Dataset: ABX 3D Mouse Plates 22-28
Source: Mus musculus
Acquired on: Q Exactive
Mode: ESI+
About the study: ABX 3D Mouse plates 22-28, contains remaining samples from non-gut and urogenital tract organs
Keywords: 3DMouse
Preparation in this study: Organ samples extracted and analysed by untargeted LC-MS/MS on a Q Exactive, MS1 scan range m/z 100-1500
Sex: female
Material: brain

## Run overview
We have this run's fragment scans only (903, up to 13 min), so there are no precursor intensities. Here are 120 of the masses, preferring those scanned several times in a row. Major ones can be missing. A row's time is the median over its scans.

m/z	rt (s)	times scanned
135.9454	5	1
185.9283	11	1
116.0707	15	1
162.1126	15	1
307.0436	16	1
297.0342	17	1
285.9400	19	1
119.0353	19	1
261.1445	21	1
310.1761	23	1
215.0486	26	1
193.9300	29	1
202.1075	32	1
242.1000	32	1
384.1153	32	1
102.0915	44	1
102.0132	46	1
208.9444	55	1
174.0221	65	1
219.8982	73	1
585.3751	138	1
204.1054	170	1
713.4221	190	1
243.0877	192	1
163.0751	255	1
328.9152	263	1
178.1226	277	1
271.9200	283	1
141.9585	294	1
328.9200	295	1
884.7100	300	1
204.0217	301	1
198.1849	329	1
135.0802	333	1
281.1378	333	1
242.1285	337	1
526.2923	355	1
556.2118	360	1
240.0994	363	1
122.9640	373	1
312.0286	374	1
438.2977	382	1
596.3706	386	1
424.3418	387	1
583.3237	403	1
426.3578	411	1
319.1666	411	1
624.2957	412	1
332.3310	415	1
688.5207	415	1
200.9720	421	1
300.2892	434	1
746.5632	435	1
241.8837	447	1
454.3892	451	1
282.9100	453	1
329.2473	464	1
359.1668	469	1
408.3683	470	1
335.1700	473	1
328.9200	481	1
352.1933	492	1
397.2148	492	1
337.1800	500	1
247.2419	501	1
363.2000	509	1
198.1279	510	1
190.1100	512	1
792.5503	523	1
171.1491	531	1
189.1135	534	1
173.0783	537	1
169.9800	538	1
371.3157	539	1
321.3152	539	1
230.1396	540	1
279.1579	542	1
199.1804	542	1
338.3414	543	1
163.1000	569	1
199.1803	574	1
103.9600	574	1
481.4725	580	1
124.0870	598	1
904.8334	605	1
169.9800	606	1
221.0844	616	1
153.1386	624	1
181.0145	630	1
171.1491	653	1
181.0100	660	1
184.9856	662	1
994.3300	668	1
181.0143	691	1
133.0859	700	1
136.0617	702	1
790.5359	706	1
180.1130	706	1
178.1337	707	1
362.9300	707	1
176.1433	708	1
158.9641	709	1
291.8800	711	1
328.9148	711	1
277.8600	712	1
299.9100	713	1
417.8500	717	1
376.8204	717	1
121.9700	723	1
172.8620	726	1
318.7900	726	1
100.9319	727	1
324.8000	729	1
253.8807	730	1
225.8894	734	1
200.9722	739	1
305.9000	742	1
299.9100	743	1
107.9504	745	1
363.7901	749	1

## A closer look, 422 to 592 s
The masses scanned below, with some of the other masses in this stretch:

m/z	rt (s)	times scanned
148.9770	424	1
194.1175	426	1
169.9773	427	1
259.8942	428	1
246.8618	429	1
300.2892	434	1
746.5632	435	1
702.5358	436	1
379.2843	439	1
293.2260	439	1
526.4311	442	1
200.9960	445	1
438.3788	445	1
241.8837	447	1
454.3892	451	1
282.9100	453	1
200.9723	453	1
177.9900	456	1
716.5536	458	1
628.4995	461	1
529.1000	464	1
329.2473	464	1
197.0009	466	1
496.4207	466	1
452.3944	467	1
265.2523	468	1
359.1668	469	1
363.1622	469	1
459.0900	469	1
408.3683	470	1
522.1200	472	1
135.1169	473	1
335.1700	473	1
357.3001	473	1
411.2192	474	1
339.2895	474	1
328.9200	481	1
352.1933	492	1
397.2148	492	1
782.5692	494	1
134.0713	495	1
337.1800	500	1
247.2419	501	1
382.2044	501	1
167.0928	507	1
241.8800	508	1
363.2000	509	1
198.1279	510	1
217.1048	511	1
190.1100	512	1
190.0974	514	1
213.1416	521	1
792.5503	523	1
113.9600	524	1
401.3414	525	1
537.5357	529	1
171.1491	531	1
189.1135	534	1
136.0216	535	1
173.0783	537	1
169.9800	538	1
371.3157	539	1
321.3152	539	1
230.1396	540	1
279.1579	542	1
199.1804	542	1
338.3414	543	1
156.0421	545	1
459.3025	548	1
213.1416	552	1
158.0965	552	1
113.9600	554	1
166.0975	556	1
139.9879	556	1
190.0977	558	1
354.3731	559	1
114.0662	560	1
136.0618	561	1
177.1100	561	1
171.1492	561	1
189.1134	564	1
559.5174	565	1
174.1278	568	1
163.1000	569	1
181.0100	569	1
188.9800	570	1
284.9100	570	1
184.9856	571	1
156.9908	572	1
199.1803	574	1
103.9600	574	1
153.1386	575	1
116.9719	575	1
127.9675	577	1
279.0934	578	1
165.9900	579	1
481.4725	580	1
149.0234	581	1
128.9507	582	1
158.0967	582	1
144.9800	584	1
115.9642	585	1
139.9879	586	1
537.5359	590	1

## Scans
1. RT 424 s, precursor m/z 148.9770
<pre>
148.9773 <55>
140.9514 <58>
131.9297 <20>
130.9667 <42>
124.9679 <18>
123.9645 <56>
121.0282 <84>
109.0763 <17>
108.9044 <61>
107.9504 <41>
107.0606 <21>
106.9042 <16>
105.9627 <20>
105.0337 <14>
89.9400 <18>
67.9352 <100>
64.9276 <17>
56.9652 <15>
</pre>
Likely inorganic or metal-containing ion. Estimated probability 0.80.

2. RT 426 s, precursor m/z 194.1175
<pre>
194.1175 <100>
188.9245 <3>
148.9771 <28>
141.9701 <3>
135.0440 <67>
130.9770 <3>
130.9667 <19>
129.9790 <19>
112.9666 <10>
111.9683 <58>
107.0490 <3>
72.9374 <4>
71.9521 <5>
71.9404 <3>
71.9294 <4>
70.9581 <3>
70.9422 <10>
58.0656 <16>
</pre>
Tentatively (4-carboxyphenyl)methyl-trimethylazanium, C[N+](C)(C)Cc1ccc(C(=O)O)cc1 (C11H16NO2, [M]+).

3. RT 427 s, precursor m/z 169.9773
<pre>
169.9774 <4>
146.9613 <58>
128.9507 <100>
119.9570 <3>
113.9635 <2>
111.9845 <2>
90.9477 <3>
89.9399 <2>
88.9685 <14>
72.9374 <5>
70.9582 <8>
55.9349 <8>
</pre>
Likely inorganic or metal-containing ion. Estimated probability 0.80.

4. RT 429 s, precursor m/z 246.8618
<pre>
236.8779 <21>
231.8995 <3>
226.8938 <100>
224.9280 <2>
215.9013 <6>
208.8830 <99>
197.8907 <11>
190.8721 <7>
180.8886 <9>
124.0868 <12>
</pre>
Likely inorganic or metal-containing ion. Estimated probability 0.80.

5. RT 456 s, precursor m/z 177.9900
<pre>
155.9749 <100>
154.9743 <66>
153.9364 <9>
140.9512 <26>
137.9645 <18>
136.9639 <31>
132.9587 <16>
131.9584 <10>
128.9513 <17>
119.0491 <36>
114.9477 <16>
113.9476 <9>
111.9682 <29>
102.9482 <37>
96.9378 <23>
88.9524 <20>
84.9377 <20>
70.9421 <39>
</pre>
Likely inorganic or metal-containing ion. Estimated probability 0.80.

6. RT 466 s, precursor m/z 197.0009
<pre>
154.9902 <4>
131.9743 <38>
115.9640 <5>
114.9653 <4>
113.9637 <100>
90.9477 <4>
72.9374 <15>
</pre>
Likely inorganic or metal-containing ion. Estimated probability 0.80.

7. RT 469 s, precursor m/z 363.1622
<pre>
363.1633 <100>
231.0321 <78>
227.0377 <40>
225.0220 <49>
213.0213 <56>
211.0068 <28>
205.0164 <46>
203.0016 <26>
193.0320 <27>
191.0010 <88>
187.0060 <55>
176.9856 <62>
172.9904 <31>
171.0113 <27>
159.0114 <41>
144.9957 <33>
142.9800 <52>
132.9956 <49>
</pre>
Tentative formulas, best first: C20H25ClFN2O+, score 0.22. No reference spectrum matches.

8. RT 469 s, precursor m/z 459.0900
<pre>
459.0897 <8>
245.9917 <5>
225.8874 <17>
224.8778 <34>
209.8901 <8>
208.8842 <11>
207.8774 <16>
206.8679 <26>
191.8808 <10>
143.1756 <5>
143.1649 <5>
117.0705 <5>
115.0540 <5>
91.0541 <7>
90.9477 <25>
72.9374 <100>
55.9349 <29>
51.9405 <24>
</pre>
Likely inorganic or metal-containing ion. Estimated probability 0.80.

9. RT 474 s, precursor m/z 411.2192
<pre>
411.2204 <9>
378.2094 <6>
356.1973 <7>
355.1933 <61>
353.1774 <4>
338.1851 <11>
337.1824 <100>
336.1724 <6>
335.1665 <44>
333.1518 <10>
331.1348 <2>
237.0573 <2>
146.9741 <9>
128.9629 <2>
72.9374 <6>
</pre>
Tentative formulas, best first: C23H28FN4O2+, score 0.08. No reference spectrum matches.

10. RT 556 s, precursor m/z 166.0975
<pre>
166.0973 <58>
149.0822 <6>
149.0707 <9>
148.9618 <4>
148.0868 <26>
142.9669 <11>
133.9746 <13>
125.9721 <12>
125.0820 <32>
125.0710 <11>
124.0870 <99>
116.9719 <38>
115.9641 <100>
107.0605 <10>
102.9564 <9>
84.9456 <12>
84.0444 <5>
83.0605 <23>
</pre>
Ion formula C8H12N3O+; adduct and structure open. A better scan would help confirm this.

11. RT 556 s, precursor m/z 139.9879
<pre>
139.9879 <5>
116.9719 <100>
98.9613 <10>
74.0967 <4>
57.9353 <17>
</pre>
Likely inorganic or metal-containing ion. A better scan would help confirm this. Estimated probability 0.78.

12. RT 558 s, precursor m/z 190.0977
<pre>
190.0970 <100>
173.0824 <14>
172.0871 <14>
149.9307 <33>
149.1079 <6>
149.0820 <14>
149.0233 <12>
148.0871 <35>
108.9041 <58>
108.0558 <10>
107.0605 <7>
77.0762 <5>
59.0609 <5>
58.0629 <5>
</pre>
Ion formula C10H12N3O+; adduct and structure open. A better scan would help confirm this.

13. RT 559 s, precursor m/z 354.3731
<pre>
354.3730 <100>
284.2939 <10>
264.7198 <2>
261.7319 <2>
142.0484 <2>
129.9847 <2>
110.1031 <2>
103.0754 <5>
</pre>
Ion formula probably C23H48NO+.

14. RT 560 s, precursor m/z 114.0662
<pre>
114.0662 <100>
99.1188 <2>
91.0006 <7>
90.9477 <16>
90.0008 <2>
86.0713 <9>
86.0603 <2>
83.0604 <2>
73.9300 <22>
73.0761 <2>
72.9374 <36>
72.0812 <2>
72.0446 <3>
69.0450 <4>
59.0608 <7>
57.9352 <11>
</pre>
Ion formula C4H8N3O+; adduct and structure open.

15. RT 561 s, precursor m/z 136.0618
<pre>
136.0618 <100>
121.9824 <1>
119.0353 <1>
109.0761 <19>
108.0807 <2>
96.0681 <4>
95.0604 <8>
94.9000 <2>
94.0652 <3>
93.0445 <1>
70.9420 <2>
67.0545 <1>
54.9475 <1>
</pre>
Ion formula C5H6N5+; adduct and structure open.

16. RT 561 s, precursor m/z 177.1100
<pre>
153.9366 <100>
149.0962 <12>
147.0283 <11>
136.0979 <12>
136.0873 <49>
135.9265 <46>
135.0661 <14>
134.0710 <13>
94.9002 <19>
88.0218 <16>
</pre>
Formula: undetermined. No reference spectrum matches.

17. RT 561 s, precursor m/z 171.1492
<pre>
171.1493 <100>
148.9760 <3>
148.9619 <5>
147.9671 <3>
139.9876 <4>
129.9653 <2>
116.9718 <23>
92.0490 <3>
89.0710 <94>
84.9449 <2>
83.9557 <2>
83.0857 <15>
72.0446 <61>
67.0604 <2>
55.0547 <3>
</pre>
Tentatively 3-Cyclohexyl-1,1-dimethylurea, CN(C)C(=O)NC1CCCCC1 (C9H18N2O, [M+H]+). Estimated probability 0.58.
Assigned peaks:
  171.1493 C9H19N2O+ precursor
  89.0710 C3H9N2O+
  83.0857 C6H11+
  72.0446 C3H6NO+
Ranked candidates for C9H18N2O [M+H]+:
  3-Cyclohexyl-1,1-dimethylurea, CN(C)C(=O)NC1CCCCC1 (58%)
  none of these (42%)

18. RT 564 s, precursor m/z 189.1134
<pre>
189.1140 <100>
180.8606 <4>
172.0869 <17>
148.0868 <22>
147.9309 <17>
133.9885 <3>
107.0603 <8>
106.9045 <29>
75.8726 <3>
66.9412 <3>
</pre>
Ion formula C10H13N4+; adduct and structure open.

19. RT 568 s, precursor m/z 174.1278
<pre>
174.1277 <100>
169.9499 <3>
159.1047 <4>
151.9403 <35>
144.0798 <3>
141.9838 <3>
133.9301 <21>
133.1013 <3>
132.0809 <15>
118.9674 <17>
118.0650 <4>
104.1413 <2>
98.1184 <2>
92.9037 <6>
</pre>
Ion formula C12H16N+; adduct and structure open. A better scan would help confirm this.

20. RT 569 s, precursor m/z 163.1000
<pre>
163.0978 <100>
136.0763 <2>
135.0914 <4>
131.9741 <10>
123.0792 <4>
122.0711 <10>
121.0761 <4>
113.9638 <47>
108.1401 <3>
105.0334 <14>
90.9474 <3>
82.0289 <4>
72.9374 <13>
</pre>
Formula: undetermined. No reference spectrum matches.

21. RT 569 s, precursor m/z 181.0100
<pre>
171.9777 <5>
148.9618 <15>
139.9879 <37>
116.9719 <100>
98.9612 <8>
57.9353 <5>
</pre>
Likely inorganic or metal-containing ion. Estimated probability 0.80.

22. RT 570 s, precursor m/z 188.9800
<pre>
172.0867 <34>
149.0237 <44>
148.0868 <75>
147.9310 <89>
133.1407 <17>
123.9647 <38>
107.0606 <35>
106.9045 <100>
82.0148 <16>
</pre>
Likely inorganic or metal-containing ion. Estimated probability 0.80.

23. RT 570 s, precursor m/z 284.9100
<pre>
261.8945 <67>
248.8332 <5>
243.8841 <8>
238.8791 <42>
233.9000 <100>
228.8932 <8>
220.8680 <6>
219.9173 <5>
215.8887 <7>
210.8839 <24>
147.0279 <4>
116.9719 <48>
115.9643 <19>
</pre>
Likely inorganic or metal-containing ion. Estimated probability 0.80.

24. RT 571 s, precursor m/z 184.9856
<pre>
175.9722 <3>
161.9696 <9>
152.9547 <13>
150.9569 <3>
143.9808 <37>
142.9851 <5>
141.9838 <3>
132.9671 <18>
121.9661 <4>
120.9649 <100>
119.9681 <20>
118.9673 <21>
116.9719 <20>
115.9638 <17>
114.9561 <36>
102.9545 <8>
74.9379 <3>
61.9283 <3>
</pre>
Likely inorganic or metal-containing ion. Estimated probability 0.80.

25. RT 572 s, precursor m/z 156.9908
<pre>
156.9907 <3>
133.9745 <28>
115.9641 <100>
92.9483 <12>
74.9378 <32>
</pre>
Likely inorganic or metal-containing ion. Estimated probability 0.80.

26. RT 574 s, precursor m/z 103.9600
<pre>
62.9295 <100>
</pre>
Likely inorganic or metal-containing ion. A better scan would help confirm this. Estimated probability 0.78.

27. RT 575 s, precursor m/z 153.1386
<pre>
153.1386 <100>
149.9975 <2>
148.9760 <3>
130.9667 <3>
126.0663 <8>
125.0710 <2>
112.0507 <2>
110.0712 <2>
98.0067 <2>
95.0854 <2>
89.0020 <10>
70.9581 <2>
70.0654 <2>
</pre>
Ion formula C9H17N2+; adduct and structure open. Another ion of the same compound would help confirm this.

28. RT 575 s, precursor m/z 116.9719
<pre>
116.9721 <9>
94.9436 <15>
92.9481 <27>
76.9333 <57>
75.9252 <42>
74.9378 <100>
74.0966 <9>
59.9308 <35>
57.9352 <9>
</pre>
Likely inorganic or metal-containing ion. Estimated probability 0.80.

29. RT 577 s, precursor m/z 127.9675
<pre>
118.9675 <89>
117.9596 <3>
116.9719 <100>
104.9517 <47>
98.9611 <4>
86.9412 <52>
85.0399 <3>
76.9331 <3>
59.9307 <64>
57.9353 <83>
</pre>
Likely inorganic or metal-containing ion. Estimated probability 0.80.

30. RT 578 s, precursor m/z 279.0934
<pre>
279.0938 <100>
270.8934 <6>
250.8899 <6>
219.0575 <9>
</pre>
Ion formula probably C18H16OP+. A better scan would help confirm this.

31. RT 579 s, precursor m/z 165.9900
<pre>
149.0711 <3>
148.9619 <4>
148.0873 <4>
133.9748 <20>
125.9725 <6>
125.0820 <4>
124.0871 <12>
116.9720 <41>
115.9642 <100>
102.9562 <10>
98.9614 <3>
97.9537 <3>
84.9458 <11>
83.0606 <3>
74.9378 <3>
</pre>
Likely inorganic or metal-containing ion. Estimated probability 0.80.

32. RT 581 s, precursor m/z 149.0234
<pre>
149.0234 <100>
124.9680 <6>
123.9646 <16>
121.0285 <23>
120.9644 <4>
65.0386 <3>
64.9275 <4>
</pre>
Ion formula C8H5O3+; adduct and structure open.

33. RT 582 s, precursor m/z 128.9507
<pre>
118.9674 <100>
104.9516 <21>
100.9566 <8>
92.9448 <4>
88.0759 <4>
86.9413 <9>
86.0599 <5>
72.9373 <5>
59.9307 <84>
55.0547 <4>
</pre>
Likely inorganic or metal-containing ion. Estimated probability 0.80.

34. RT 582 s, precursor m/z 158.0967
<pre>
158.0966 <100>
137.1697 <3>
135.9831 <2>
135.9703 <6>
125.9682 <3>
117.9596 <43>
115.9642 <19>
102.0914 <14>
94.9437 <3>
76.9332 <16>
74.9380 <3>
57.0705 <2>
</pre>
Likely inorganic or metal-containing ion. Estimated probability 0.80.

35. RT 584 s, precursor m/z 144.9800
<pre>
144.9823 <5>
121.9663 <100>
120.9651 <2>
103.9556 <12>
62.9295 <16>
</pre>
Likely inorganic or metal-containing ion. A better scan would help confirm this. Estimated probability 0.78.

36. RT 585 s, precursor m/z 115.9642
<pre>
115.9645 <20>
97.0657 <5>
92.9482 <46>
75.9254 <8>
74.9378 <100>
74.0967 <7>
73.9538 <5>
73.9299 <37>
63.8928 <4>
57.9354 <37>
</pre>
Likely inorganic or metal-containing ion. Estimated probability 0.80.

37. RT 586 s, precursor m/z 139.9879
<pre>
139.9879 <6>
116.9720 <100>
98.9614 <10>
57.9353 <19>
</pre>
Likely inorganic or metal-containing ion. Estimated probability 0.80.

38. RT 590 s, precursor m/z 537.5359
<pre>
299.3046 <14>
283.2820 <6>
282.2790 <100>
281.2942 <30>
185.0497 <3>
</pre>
Tentatively N-[2-(hexadecanoylamino)ethyl]hexadecanamide, CCCCCCCCCCCCCCCC(=O)NCCNC(=O)CCCCCCCCCCCCCCC or a related isomer (C34H68N2O2, [M+H]+). Estimated probability 0.68.
Assigned peaks:
  299.3046 C18H39N2O+
  282.2790 C18H36NO+
  281.2942 C18H37N2+

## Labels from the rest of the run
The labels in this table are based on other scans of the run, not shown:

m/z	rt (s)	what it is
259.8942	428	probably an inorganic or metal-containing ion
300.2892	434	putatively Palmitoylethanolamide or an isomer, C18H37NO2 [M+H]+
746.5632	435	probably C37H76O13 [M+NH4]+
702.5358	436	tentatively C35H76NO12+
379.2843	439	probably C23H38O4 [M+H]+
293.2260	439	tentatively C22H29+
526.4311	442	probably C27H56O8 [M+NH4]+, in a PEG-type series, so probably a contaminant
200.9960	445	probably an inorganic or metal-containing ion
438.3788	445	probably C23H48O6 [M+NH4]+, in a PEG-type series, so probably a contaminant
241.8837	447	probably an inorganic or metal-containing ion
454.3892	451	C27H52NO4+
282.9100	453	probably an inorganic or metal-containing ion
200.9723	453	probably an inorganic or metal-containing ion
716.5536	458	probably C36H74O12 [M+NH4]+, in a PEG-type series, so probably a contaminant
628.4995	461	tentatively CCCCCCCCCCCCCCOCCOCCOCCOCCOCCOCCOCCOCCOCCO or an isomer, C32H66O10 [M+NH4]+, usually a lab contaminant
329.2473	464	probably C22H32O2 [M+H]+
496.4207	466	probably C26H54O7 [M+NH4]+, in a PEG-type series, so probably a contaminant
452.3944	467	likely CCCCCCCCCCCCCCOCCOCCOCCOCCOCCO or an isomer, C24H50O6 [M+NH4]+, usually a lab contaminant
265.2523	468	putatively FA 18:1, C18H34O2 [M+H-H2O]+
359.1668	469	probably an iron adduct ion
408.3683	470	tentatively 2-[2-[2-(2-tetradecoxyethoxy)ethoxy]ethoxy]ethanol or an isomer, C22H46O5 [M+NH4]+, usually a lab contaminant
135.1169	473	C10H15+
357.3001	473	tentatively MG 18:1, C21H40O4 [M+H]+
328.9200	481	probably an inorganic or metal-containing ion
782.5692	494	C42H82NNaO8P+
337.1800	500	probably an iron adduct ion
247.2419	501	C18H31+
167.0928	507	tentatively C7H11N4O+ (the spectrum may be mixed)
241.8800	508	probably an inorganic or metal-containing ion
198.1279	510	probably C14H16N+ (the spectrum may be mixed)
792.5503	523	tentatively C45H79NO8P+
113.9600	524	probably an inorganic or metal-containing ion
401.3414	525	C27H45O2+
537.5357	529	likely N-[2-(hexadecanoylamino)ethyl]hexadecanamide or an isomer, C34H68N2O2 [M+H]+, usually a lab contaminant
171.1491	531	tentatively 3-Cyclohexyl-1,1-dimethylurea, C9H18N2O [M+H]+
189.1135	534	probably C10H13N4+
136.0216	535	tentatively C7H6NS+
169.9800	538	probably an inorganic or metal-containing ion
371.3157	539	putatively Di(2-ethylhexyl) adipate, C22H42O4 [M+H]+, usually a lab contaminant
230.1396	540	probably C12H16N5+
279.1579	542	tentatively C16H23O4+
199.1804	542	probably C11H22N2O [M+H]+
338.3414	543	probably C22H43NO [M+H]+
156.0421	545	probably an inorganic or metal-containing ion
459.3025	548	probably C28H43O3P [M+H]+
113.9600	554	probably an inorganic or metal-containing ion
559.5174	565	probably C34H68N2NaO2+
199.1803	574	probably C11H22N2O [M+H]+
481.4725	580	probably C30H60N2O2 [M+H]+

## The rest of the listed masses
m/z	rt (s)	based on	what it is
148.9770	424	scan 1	probably an inorganic or metal-containing ion
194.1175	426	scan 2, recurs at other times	tentatively (4-carboxyphenyl)methyl-trimethylazanium, C11H16NO2 [M]+, usually a lab contaminant (perhaps background, or a peak's tail)
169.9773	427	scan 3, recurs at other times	probably an inorganic or metal-containing ion (perhaps background, or a peak's tail)
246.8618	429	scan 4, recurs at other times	probably an inorganic or metal-containing ion (perhaps background, or a peak's tail)
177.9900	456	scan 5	probably an inorganic or metal-containing ion
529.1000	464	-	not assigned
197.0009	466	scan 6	probably an inorganic or metal-containing ion
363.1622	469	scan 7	not assigned
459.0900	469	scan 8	probably an inorganic or metal-containing ion
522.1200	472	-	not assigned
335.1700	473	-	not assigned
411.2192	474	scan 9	not assigned
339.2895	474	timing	probably [M+H-H2O]+ of the molecule that gives 357.3001 (tentatively MG 18:1)
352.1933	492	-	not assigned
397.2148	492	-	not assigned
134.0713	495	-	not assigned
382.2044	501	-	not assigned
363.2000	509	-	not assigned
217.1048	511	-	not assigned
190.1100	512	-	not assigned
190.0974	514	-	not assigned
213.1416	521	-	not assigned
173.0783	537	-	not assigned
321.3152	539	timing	probably [M+H-NH3]+ of the molecule that gives 338.3414 (C22H43NO)
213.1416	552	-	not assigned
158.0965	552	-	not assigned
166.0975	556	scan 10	probably C8H12N3O+
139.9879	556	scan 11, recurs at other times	probably an inorganic or metal-containing ion (perhaps background, or a peak's tail)
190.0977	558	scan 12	probably C10H12N3O+
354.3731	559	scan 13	tentatively C23H48NO+
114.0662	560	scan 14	probably C4H8N3O+
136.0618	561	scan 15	probably C5H6N5+
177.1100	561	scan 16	not assigned
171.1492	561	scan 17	tentatively 3-Cyclohexyl-1,1-dimethylurea, C9H18N2O [M+H]+
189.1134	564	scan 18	probably C10H13N4+
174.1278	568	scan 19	probably C12H16N+
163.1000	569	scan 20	not assigned
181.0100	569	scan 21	probably an inorganic or metal-containing ion
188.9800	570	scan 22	probably an inorganic or metal-containing ion
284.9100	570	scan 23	probably an inorganic or metal-containing ion
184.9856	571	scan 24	probably an inorganic or metal-containing ion
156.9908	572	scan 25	probably an inorganic or metal-containing ion
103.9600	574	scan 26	probably an inorganic or metal-containing ion
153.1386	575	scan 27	probably C9H17N2+
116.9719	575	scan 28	probably an inorganic or metal-containing ion
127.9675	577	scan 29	probably an inorganic or metal-containing ion
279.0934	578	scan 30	tentatively C18H16OP+
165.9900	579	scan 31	probably an inorganic or metal-containing ion
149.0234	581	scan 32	probably C8H5O3+
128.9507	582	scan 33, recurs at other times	probably an inorganic or metal-containing ion (perhaps background, or a peak's tail)
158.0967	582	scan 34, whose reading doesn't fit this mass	not assigned
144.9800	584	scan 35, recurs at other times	probably an inorganic or metal-containing ion (perhaps background, or a peak's tail)
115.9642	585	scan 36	probably an inorganic or metal-containing ion
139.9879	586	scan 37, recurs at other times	probably an inorganic or metal-containing ion (perhaps background, or a peak's tail)
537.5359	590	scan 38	tentatively N-[2-(hexadecanoylamino)ethyl]hexadecanamide or an isomer, C34H68N2O2 [M+H]+, usually a lab contaminant

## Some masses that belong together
- At 473 s, 2 masses probably come from one molecule, tentatively MG 18:1 (C21H40O4): 357.3001 [M+H]+ and 339.2895 [M+H-H2O]+.
- At 543 s, 2 masses probably come from one molecule, C22H43NO: 338.3414 [M+H]+ and 321.3152 [M+H-NH3]+.